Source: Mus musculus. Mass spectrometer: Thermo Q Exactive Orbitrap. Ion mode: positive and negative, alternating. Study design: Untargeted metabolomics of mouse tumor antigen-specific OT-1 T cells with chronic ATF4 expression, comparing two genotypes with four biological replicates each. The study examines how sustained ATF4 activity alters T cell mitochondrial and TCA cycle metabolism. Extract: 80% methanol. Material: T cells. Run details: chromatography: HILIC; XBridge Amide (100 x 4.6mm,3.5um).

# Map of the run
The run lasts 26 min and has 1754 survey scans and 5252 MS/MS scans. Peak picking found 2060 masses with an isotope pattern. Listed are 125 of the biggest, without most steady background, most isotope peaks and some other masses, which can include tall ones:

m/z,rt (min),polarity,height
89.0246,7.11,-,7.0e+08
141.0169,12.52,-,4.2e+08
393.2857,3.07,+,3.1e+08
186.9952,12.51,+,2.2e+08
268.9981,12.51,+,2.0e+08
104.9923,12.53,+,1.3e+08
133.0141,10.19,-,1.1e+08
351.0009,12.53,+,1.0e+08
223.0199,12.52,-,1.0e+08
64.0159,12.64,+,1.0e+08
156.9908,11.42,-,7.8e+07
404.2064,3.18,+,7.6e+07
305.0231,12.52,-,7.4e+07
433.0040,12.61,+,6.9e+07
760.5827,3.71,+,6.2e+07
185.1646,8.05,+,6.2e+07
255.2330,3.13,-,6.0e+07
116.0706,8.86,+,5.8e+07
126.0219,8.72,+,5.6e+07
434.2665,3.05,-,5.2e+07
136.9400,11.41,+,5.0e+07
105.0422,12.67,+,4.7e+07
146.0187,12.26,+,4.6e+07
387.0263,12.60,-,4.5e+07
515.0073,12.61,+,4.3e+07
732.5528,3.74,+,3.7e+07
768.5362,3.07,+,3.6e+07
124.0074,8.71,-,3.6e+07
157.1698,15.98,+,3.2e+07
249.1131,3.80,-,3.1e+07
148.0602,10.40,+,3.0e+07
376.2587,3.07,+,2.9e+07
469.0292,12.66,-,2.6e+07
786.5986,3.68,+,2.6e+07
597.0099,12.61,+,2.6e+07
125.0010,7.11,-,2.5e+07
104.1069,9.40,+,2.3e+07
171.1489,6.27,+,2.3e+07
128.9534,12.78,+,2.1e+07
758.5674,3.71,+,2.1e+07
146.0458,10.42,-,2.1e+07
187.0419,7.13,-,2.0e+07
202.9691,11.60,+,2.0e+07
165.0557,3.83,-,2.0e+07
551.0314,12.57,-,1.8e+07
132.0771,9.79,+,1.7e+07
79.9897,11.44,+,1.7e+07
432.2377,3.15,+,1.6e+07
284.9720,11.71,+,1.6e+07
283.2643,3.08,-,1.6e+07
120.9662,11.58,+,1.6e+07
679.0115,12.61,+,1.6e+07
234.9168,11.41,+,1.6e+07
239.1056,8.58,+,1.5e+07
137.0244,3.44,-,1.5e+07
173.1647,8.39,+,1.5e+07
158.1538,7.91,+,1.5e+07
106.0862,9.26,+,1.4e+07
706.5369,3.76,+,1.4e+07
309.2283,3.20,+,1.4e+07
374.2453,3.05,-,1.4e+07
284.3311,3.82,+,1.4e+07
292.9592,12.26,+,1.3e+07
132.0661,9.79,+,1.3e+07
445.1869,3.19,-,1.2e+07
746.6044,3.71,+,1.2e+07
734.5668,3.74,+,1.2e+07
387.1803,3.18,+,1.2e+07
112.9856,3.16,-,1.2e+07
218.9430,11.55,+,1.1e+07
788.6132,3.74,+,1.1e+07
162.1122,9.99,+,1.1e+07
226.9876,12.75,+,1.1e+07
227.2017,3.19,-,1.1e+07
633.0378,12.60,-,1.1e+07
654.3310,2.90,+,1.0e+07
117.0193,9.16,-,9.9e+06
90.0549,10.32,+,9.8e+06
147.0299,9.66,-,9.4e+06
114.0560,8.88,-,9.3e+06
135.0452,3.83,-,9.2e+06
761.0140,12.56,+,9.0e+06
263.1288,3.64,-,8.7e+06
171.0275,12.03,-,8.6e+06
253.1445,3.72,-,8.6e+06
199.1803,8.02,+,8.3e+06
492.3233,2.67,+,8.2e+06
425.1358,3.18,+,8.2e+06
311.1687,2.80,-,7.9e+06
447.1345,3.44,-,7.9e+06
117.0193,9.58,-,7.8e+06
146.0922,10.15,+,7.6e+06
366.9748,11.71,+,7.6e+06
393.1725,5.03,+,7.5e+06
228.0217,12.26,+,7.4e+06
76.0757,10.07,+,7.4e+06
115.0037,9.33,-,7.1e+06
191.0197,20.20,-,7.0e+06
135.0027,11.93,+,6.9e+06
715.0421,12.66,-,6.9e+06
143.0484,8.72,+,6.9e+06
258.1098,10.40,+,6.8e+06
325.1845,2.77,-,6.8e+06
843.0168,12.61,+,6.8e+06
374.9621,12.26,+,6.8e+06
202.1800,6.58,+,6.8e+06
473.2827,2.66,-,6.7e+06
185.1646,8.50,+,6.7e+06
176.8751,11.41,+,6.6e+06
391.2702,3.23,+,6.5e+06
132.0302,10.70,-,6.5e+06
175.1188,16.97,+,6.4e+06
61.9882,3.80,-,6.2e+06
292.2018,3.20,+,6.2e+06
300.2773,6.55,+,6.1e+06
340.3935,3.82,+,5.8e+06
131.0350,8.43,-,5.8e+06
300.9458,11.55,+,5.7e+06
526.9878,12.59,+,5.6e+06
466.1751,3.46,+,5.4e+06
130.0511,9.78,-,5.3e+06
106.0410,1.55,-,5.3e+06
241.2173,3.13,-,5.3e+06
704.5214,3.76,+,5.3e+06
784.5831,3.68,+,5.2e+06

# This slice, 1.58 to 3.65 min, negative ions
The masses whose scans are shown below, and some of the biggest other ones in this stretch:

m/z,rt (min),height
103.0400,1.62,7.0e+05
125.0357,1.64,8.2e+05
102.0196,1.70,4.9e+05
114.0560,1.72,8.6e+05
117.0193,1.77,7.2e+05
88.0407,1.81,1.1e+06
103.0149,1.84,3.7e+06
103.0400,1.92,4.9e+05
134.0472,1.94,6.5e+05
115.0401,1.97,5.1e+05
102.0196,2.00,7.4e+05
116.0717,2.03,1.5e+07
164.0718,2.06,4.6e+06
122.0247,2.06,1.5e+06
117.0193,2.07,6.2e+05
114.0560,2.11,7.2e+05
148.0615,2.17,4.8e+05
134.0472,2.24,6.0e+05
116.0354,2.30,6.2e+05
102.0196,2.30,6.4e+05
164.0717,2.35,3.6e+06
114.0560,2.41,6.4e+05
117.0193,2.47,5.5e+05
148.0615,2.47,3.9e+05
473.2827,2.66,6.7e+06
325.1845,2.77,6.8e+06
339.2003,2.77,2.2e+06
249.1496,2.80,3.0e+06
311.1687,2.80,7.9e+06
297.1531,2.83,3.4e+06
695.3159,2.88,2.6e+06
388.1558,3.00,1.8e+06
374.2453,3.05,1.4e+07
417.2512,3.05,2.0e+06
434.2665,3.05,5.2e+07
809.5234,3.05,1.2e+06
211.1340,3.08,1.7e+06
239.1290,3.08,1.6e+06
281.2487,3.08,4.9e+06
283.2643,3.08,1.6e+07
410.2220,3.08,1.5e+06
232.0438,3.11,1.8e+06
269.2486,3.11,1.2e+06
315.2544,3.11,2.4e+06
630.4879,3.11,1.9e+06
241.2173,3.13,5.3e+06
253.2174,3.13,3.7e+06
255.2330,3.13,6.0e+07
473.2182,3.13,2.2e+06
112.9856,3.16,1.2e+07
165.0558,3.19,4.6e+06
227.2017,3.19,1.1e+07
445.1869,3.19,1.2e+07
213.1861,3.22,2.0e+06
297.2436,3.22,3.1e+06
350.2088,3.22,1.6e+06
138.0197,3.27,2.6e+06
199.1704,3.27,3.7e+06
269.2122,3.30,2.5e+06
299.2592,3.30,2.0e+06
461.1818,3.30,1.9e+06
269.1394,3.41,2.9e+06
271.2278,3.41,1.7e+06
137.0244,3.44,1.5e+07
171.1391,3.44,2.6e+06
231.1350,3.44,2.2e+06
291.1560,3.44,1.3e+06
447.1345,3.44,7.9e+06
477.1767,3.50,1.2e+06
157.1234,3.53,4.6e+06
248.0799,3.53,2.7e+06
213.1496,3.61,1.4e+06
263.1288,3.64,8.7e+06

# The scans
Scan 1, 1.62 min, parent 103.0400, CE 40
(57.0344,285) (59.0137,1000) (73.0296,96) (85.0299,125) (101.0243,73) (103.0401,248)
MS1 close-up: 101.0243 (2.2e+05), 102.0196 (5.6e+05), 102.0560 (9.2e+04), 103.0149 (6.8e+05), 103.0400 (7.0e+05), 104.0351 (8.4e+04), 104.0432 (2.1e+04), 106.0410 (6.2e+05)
The ion is C4H7O3-. (p = 1.00).
Peak assignments: 57.0344 C3H5O-; 59.0137 C2H3O2-; 73.0296 C3H5O2-; 85.0299 C4H5O2-; 103.0401 C4H7O3- (precursor)

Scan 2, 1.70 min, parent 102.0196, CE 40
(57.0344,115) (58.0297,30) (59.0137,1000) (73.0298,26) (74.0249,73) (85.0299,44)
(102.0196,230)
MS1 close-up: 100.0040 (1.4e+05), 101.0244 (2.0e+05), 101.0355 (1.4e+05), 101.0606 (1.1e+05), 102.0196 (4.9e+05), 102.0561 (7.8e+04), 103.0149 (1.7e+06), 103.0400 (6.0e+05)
Ion C3H4NO3-, likely [M-H]- of C3H5NO3; structure open. (p = 0.99).
Ranked candidates for C3H5NO3 [M-H]-: 0.15 N-formyl-N-hydroxyacetamide, CC(=O)N(O)C=O; 0.09 N-formylglycine, O=CNCC(=O)O; 0.03 3-hydroxy-2-oxopropanamide, NC(=O)C(=O)CO (in silico); 0.73 not listed
Peak assignments: 59.0137 C2H3O2-; 74.0249 C2H4NO2-; 102.0196 C3H4NO3- (precursor)

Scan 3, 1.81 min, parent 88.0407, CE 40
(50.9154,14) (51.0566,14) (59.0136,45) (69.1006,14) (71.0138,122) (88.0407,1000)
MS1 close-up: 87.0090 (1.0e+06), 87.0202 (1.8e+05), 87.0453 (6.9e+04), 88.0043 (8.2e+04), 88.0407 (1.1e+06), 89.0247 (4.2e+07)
Ion C3H6NO2-, likely [M-H]- of C3H7NO2; structure open. (p = 0.93).
Ranked candidates for C3H7NO2 [M-H]-: 0.17 beta-Alanine, NCCC(=O)O; 0.17 Alanine, CC(N)C(=O)O; 0.04 Lactamide, CC(O)C(N)=O; 0.62 not listed
Peak assignments: 59.0136 C2H3O2-; 71.0138 C3H3O2-; 88.0407 C3H6NO2- (precursor)

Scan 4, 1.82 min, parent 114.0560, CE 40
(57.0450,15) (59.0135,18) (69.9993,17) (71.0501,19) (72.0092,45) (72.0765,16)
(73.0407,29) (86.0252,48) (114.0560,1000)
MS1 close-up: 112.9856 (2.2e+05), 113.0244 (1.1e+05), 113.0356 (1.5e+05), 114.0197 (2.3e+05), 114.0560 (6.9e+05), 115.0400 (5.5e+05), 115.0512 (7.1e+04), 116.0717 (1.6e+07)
Ion C5H8NO2-, likely [M-H]- of C5H9NO2; structure open. (p = 0.96).
Ranked candidates for C5H9NO2 [M-H]-: 0.18 Proline, O=C(O)C1CCCN1; 0.09 3-ethylaziridine-2-carboxylic acid, CCC1NC1C(=O)O; 0.03 N-Allylglycine, C=CCNCC(=O)O; 0.70 not listed
Peak assignments: 59.0135 C2H3O2-; 71.0501 C4H7O-; 72.0092 C2H2NO2-; 86.0252 C3H4NO2-; 114.0560 C5H8NO2- (precursor)

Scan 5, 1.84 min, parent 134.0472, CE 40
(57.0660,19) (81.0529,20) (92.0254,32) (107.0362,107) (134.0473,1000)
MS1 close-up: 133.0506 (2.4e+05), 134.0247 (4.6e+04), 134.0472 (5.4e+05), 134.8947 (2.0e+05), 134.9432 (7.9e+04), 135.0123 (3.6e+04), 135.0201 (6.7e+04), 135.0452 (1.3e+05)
The ion is C5H4N5-. (p = 1.00).
Peak assignments: 92.0254 C4H2N3-; 107.0362 C4H3N4-; 134.0473 C5H4N5- (precursor)

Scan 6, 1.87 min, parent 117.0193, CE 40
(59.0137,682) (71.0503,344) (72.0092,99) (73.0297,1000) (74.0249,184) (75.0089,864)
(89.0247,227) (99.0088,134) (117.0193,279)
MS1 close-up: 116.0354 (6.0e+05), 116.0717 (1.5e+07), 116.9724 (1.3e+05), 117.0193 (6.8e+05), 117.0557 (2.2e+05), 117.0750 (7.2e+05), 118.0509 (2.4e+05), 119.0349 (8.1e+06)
The ion is C4H5O4-. (p = 1.00).
Peak assignments: 59.0137 C2H3O2-; 73.0297 C3H5O2-; 75.0089 C2H3O3-; 89.0247 C3H5O3-; 99.0088 C4H3O3-; 117.0193 C4H5O4- (precursor)

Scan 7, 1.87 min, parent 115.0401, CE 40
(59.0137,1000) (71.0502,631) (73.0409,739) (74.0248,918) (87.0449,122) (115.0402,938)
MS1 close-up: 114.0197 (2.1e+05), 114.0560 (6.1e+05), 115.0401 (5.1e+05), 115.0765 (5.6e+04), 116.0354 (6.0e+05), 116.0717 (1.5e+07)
The ion is C5H7O3-. (p = 0.99).
Peak assignments: 59.0137 C2H3O2-; 71.0502 C4H7O-; 87.0449 C4H7O2-; 115.0402 C5H7O3- (precursor)

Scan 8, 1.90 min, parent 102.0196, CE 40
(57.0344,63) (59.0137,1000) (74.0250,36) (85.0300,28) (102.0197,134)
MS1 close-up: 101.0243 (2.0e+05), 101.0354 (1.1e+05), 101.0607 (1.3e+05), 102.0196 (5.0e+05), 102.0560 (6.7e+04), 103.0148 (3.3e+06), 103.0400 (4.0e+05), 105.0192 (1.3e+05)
Ion C3H4NO3-, likely [M-H]- of C3H5NO3; structure open. (p = 0.99).
Ranked candidates for C3H5NO3 [M-H]-: 0.15 N-formyl-N-hydroxyacetamide, CC(=O)N(O)C=O; 0.09 N-formylglycine, O=CNCC(=O)O; 0.03 3-hydroxy-2-oxopropanamide, NC(=O)C(=O)CO (in silico); 0.73 not listed
Peak assignments: 59.0137 C2H3O2-; 102.0197 C3H4NO3- (precursor)

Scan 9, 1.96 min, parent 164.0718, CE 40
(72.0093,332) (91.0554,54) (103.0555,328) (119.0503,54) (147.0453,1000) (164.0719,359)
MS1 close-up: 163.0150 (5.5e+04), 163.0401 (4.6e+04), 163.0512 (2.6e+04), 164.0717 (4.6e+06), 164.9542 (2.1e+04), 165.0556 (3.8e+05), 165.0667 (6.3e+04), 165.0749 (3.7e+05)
Phenylalanine, NC(Cc1ccccc1)C(=O)O or a close isomer (C9H11NO2, [M-H]-). (p = 0.95).
Ranked candidates for C9H11NO2 [M-H]-: 0.48 Phenylalanine, NC(Cc1ccccc1)C(=O)O; 0.52 not listed
Peak assignments: 72.0093 C2H2NO2-; 91.0554 C7H7-; 103.0555 C8H7-; 119.0503 C8H7O-; 147.0453 C9H7O2-; 164.0719 C9H10NO2- (precursor)

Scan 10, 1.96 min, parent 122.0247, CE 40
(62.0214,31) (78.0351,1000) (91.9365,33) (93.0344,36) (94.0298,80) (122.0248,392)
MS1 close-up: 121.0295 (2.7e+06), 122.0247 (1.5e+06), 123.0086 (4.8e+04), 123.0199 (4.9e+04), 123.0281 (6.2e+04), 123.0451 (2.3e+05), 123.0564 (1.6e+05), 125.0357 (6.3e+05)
Ion C6H4NO2-, likely [M-H]- of C6H5NO2; structure open. (p = 0.99). Class: Pyridines and derivatives.
Ranked candidates for C6H5NO2 [M-H]-: 0.18 nicotinic acid, O=C(O)c1cccnc1; 0.06 Isonicotinic acid, O=C(O)c1ccncc1; 0.04 3,4-didehydro-1,2-dihydropyridine-6-carboxylic acid, O=C(O)C1=CC#CCN1; 0.72 not listed
Peak assignments: 78.0351 C5H4N-; 94.0298 C5H4NO-; 122.0248 C6H4NO2- (precursor)

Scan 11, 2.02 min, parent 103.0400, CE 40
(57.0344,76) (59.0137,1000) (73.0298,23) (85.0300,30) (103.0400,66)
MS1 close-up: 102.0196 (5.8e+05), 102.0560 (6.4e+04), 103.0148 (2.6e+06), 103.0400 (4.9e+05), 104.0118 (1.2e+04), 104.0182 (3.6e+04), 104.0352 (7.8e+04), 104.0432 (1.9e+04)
The ion is C4H7O3-. (p = 1.00).
Peak assignments: 57.0344 C3H5O-; 59.0137 C2H3O2-; 103.0400 C4H7O3- (precursor)

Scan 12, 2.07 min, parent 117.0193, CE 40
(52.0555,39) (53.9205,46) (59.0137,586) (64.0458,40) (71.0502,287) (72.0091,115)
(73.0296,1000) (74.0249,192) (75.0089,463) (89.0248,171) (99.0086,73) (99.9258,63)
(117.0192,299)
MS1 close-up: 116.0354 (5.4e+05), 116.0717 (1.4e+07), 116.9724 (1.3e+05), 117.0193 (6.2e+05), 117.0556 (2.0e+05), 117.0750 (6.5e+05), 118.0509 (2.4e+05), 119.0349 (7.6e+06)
The ion is C4H5O4-. (p = 1.00).
Peak assignments: 59.0137 C2H3O2-; 73.0296 C3H5O2-; 75.0089 C2H3O3-; 89.0248 C3H5O3-; 99.0086 C4H3O3-; 117.0192 C4H5O4- (precursor)

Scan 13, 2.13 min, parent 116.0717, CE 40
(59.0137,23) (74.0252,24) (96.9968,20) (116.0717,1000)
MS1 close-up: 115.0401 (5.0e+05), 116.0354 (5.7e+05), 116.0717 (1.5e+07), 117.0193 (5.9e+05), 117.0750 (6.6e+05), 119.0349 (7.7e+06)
The ion is C5H10NO2-. (p = 1.00).
Peak assignments: 59.0137 C2H3O2-; 74.0252 C2H4NO2-; 116.0717 C5H10NO2- (precursor)

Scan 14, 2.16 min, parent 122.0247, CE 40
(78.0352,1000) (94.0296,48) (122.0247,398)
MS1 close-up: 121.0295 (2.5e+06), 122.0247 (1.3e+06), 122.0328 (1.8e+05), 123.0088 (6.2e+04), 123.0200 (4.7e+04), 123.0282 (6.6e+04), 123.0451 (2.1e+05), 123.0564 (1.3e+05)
Ion C6H4NO2-, likely [M-H]- of C6H5NO2; structure open. (p = 0.99).
Ranked candidates for C6H5NO2 [M-H]-: 0.18 nicotinic acid, O=C(O)c1cccnc1; 0.10 Isonicotinic acid, O=C(O)c1ccncc1; 0.72 not listed
Peak assignments: 78.0352 C5H4N-; 94.0296 C5H4NO-; 122.0247 C6H4NO2- (precursor)

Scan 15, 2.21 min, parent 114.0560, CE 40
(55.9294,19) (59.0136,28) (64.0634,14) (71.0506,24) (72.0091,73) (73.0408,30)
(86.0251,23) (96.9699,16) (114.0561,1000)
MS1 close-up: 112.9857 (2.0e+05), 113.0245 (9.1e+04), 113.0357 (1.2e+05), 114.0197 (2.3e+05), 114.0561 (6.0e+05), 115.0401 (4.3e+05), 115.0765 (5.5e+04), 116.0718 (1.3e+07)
Ion C5H8NO2-, likely [M-H]- of C5H9NO2; structure open. (p = 0.97).
Ranked candidates for C5H9NO2 [M-H]-: 0.18 Proline, O=C(O)C1CCCN1; 0.09 3-ethylaziridine-2-carboxylic acid, CCC1NC1C(=O)O; 0.03 N-Allylglycine, C=CCNCC(=O)O; 0.70 not listed
Peak assignments: 59.0136 C2H3O2-; 71.0506 C4H7O-; 72.0091 C2H2NO2-; 86.0251 C3H4NO2-; 114.0561 C5H8NO2- (precursor)

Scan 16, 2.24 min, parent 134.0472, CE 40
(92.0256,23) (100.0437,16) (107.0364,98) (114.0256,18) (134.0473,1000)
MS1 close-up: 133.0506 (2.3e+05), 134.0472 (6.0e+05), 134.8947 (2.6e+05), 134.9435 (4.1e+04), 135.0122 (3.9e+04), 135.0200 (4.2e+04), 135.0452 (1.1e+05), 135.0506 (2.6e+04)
The ion is C5H4N5-. (p = 1.00).
Peak assignments: 92.0256 C4H2N3-; 107.0364 C4H3N4-; 134.0473 C5H4N5- (precursor)

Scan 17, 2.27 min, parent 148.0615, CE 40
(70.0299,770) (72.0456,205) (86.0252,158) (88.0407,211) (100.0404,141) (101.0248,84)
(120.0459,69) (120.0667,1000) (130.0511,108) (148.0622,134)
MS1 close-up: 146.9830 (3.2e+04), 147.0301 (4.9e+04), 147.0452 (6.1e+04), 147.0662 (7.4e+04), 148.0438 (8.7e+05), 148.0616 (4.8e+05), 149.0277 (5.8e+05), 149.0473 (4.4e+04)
The ion is C5H10NO4-. (p = 1.00).
Peak assignments: 70.0299 C3H4NO-; 72.0456 C3H6NO-; 86.0252 C3H4NO2-; 88.0407 C3H6NO2-; 100.0404 C4H6NO2-; 101.0248 C4H5O3-; 120.0667 C4H10NO3-; 130.0511 C5H8NO3-; 148.0622 C5H10NO4- (precursor)

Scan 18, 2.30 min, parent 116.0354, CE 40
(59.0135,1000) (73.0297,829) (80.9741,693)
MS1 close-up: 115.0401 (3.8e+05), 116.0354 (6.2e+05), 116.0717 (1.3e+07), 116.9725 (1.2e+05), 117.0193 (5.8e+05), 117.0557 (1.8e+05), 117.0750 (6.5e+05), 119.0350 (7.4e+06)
The ion is C4H6NO3-. (p = 0.94).
Ranked candidates for C4H7NO3 [M-H]-: 0.14 3-hydroxyoxetane-3-carboxamide, NC(=O)C1(O)COC1; 0.86 not listed
Peak assignments: 59.0135 C2H3O2-; 73.0297 C3H5O2-

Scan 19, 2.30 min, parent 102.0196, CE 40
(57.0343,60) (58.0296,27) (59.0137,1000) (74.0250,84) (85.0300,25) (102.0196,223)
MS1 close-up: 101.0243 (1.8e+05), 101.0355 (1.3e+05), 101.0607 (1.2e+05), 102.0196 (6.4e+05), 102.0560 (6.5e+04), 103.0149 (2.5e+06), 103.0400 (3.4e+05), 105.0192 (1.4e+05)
Ion C3H4NO3-, likely [M-H]- of C3H5NO3; structure open. (p = 0.99).
Ranked candidates for C3H5NO3 [M-H]-: 0.15 N-formyl-N-hydroxyacetamide, CC(=O)N(O)C=O; 0.09 N-formylglycine, O=CNCC(=O)O; 0.03 3-hydroxy-2-oxopropanamide, NC(=O)C(=O)CO (in silico); 0.73 not listed
Peak assignments: 59.0137 C2H3O2-; 74.0250 C2H4NO2-; 102.0196 C3H4NO3- (precursor)

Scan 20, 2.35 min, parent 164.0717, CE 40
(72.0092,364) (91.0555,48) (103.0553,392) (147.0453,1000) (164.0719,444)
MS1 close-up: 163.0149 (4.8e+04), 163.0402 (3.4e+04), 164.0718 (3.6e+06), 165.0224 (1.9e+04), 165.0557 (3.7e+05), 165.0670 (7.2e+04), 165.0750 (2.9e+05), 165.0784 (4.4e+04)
Phenylalanine, NC(Cc1ccccc1)C(=O)O or a close isomer (C9H11NO2, [M-H]-). (p = 0.95). Class: Carboxylic acids and derivatives.
Ranked candidates for C9H11NO2 [M-H]-: 0.48 Phenylalanine, NC(Cc1ccccc1)C(=O)O; 0.52 not listed
Peak assignments: 72.0092 C2H2NO2-; 91.0555 C7H7-; 103.0553 C8H7-; 147.0453 C9H7O2-; 164.0719 C9H10NO2- (precursor)

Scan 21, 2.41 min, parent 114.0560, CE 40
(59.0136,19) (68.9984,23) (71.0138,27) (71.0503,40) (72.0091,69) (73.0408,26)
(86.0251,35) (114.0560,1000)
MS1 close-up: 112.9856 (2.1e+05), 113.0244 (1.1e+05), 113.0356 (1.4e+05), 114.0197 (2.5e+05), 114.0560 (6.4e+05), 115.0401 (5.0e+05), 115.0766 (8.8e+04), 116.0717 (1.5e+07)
Ion C5H8NO2-, likely [M-H]- of C5H9NO2; structure open. (p = 0.89).
Ranked candidates for C5H9NO2 [M-H]-: 0.05 4-methylazetidine-2-carboxylic acid, CC1CC(C(=O)O)N1; 0.05 2-hydroxypent-4-enamide, C=CCC(O)C(N)=O; 0.05 Proline, O=C(O)C1CCCN1; 0.04 Allylglycine, C=CCC(N)C(=O)O; 0.81 not listed
Peak assignments: 59.0136 C2H3O2-; 68.9984 C3HO2-; 71.0138 C3H3O2-; 71.0503 C4H7O-; 72.0091 C2H2NO2-; 86.0251 C3H4NO2-; 114.0560 C5H8NO2- (precursor)

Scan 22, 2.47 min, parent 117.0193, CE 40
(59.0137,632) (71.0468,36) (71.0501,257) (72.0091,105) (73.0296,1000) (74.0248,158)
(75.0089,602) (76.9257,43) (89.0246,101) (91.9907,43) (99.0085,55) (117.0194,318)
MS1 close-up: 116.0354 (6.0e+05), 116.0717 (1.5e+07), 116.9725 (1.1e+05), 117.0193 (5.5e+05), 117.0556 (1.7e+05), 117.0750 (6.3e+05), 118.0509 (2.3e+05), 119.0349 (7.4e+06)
The ion is C4H5O4-. (p = 1.00).
Peak assignments: 59.0137 C2H3O2-; 73.0296 C3H5O2-; 75.0089 C2H3O3-; 89.0246 C3H5O3-; 99.0085 C4H3O3-; 117.0194 C4H5O4- (precursor)

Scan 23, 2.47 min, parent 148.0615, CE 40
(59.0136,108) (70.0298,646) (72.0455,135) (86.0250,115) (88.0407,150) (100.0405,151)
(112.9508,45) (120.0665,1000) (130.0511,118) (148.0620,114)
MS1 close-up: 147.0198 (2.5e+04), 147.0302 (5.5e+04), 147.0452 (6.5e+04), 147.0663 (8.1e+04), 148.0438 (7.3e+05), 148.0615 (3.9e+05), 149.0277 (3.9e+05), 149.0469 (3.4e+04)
The ion is C5H10NO4-. (p = 1.00).
Peak assignments: 59.0136 C2H3O2-; 70.0298 C3H4NO-; 72.0455 C3H6NO-; 86.0250 C3H4NO2-; 88.0407 C3H6NO2-; 100.0405 C4H6NO2-; 120.0665 C4H10NO3-; 130.0511 C5H8NO3-; 148.0620 C5H10NO4- (precursor)

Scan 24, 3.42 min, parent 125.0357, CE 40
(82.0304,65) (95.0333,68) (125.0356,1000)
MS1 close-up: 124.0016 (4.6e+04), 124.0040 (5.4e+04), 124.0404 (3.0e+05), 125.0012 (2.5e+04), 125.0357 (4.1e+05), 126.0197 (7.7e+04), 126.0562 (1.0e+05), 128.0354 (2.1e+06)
Ion C5H5N2O2-, likely [M-H]- of C5H6N2O2; structure open.

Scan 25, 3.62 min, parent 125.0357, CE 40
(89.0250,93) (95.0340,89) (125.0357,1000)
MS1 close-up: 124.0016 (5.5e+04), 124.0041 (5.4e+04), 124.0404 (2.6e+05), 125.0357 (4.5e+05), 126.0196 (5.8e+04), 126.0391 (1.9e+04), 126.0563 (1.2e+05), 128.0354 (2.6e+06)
Ion formula probably C5H5N2O2-. This scan alone may not settle the call.

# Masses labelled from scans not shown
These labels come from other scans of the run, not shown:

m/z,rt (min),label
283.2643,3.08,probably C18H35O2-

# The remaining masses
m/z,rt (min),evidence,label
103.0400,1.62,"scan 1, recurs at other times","C4H7O3- (perhaps background, or a peak's tail)"
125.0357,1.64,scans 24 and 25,probably C5H6N2O2 [M-H]-
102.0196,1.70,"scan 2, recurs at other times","probably C3H5NO3 [M-H]- (perhaps background, or a peak's tail)"
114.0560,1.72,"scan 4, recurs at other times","probably C5H9NO2 [M-H]- (perhaps background, or a peak's tail)"
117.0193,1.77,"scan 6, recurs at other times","C4H5O4- (perhaps background, or a peak's tail)"
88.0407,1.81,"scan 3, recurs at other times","probably C3H7NO2 [M-H]- (perhaps background, or a peak's tail)"
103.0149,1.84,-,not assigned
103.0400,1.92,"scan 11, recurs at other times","C4H7O3- (perhaps background, or a peak's tail)"
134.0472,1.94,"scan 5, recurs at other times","C5H4N5- (perhaps background, or a peak's tail)"
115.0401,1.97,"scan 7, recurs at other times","C5H7O3- (perhaps background, or a peak's tail)"
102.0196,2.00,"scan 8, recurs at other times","probably C3H5NO3 [M-H]- (perhaps background, or a peak's tail)"
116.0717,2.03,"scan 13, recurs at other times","C5H10NO2- (perhaps background, or a peak's tail)"
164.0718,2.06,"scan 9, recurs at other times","Phenylalanine or an isomer, C9H11NO2 [M-H]- (perhaps background, or a peak's tail)"
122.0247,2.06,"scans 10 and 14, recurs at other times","probably C6H5NO2 [M-H]- (perhaps background, or a peak's tail)"
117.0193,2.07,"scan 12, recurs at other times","C4H5O4- (perhaps background, or a peak's tail)"
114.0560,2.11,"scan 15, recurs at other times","probably C5H9NO2 [M-H]- (perhaps background, or a peak's tail)"
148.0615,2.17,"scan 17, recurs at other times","C5H10NO4- (perhaps background, or a peak's tail)"
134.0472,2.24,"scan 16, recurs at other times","C5H4N5- (perhaps background, or a peak's tail)"
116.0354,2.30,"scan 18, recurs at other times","C4H6NO3- (perhaps background, or a peak's tail)"
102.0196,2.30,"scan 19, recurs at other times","probably C3H5NO3 [M-H]- (perhaps background, or a peak's tail)"
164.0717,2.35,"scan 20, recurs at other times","Phenylalanine or an isomer, C9H11NO2 [M-H]- (perhaps background, or a peak's tail)"
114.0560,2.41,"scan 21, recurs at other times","probably C5H9NO2 [M-H]- (perhaps background, or a peak's tail)"
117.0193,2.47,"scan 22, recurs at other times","C4H5O4- (perhaps background, or a peak's tail)"
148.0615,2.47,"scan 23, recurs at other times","C5H10NO4- (perhaps background, or a peak's tail)"
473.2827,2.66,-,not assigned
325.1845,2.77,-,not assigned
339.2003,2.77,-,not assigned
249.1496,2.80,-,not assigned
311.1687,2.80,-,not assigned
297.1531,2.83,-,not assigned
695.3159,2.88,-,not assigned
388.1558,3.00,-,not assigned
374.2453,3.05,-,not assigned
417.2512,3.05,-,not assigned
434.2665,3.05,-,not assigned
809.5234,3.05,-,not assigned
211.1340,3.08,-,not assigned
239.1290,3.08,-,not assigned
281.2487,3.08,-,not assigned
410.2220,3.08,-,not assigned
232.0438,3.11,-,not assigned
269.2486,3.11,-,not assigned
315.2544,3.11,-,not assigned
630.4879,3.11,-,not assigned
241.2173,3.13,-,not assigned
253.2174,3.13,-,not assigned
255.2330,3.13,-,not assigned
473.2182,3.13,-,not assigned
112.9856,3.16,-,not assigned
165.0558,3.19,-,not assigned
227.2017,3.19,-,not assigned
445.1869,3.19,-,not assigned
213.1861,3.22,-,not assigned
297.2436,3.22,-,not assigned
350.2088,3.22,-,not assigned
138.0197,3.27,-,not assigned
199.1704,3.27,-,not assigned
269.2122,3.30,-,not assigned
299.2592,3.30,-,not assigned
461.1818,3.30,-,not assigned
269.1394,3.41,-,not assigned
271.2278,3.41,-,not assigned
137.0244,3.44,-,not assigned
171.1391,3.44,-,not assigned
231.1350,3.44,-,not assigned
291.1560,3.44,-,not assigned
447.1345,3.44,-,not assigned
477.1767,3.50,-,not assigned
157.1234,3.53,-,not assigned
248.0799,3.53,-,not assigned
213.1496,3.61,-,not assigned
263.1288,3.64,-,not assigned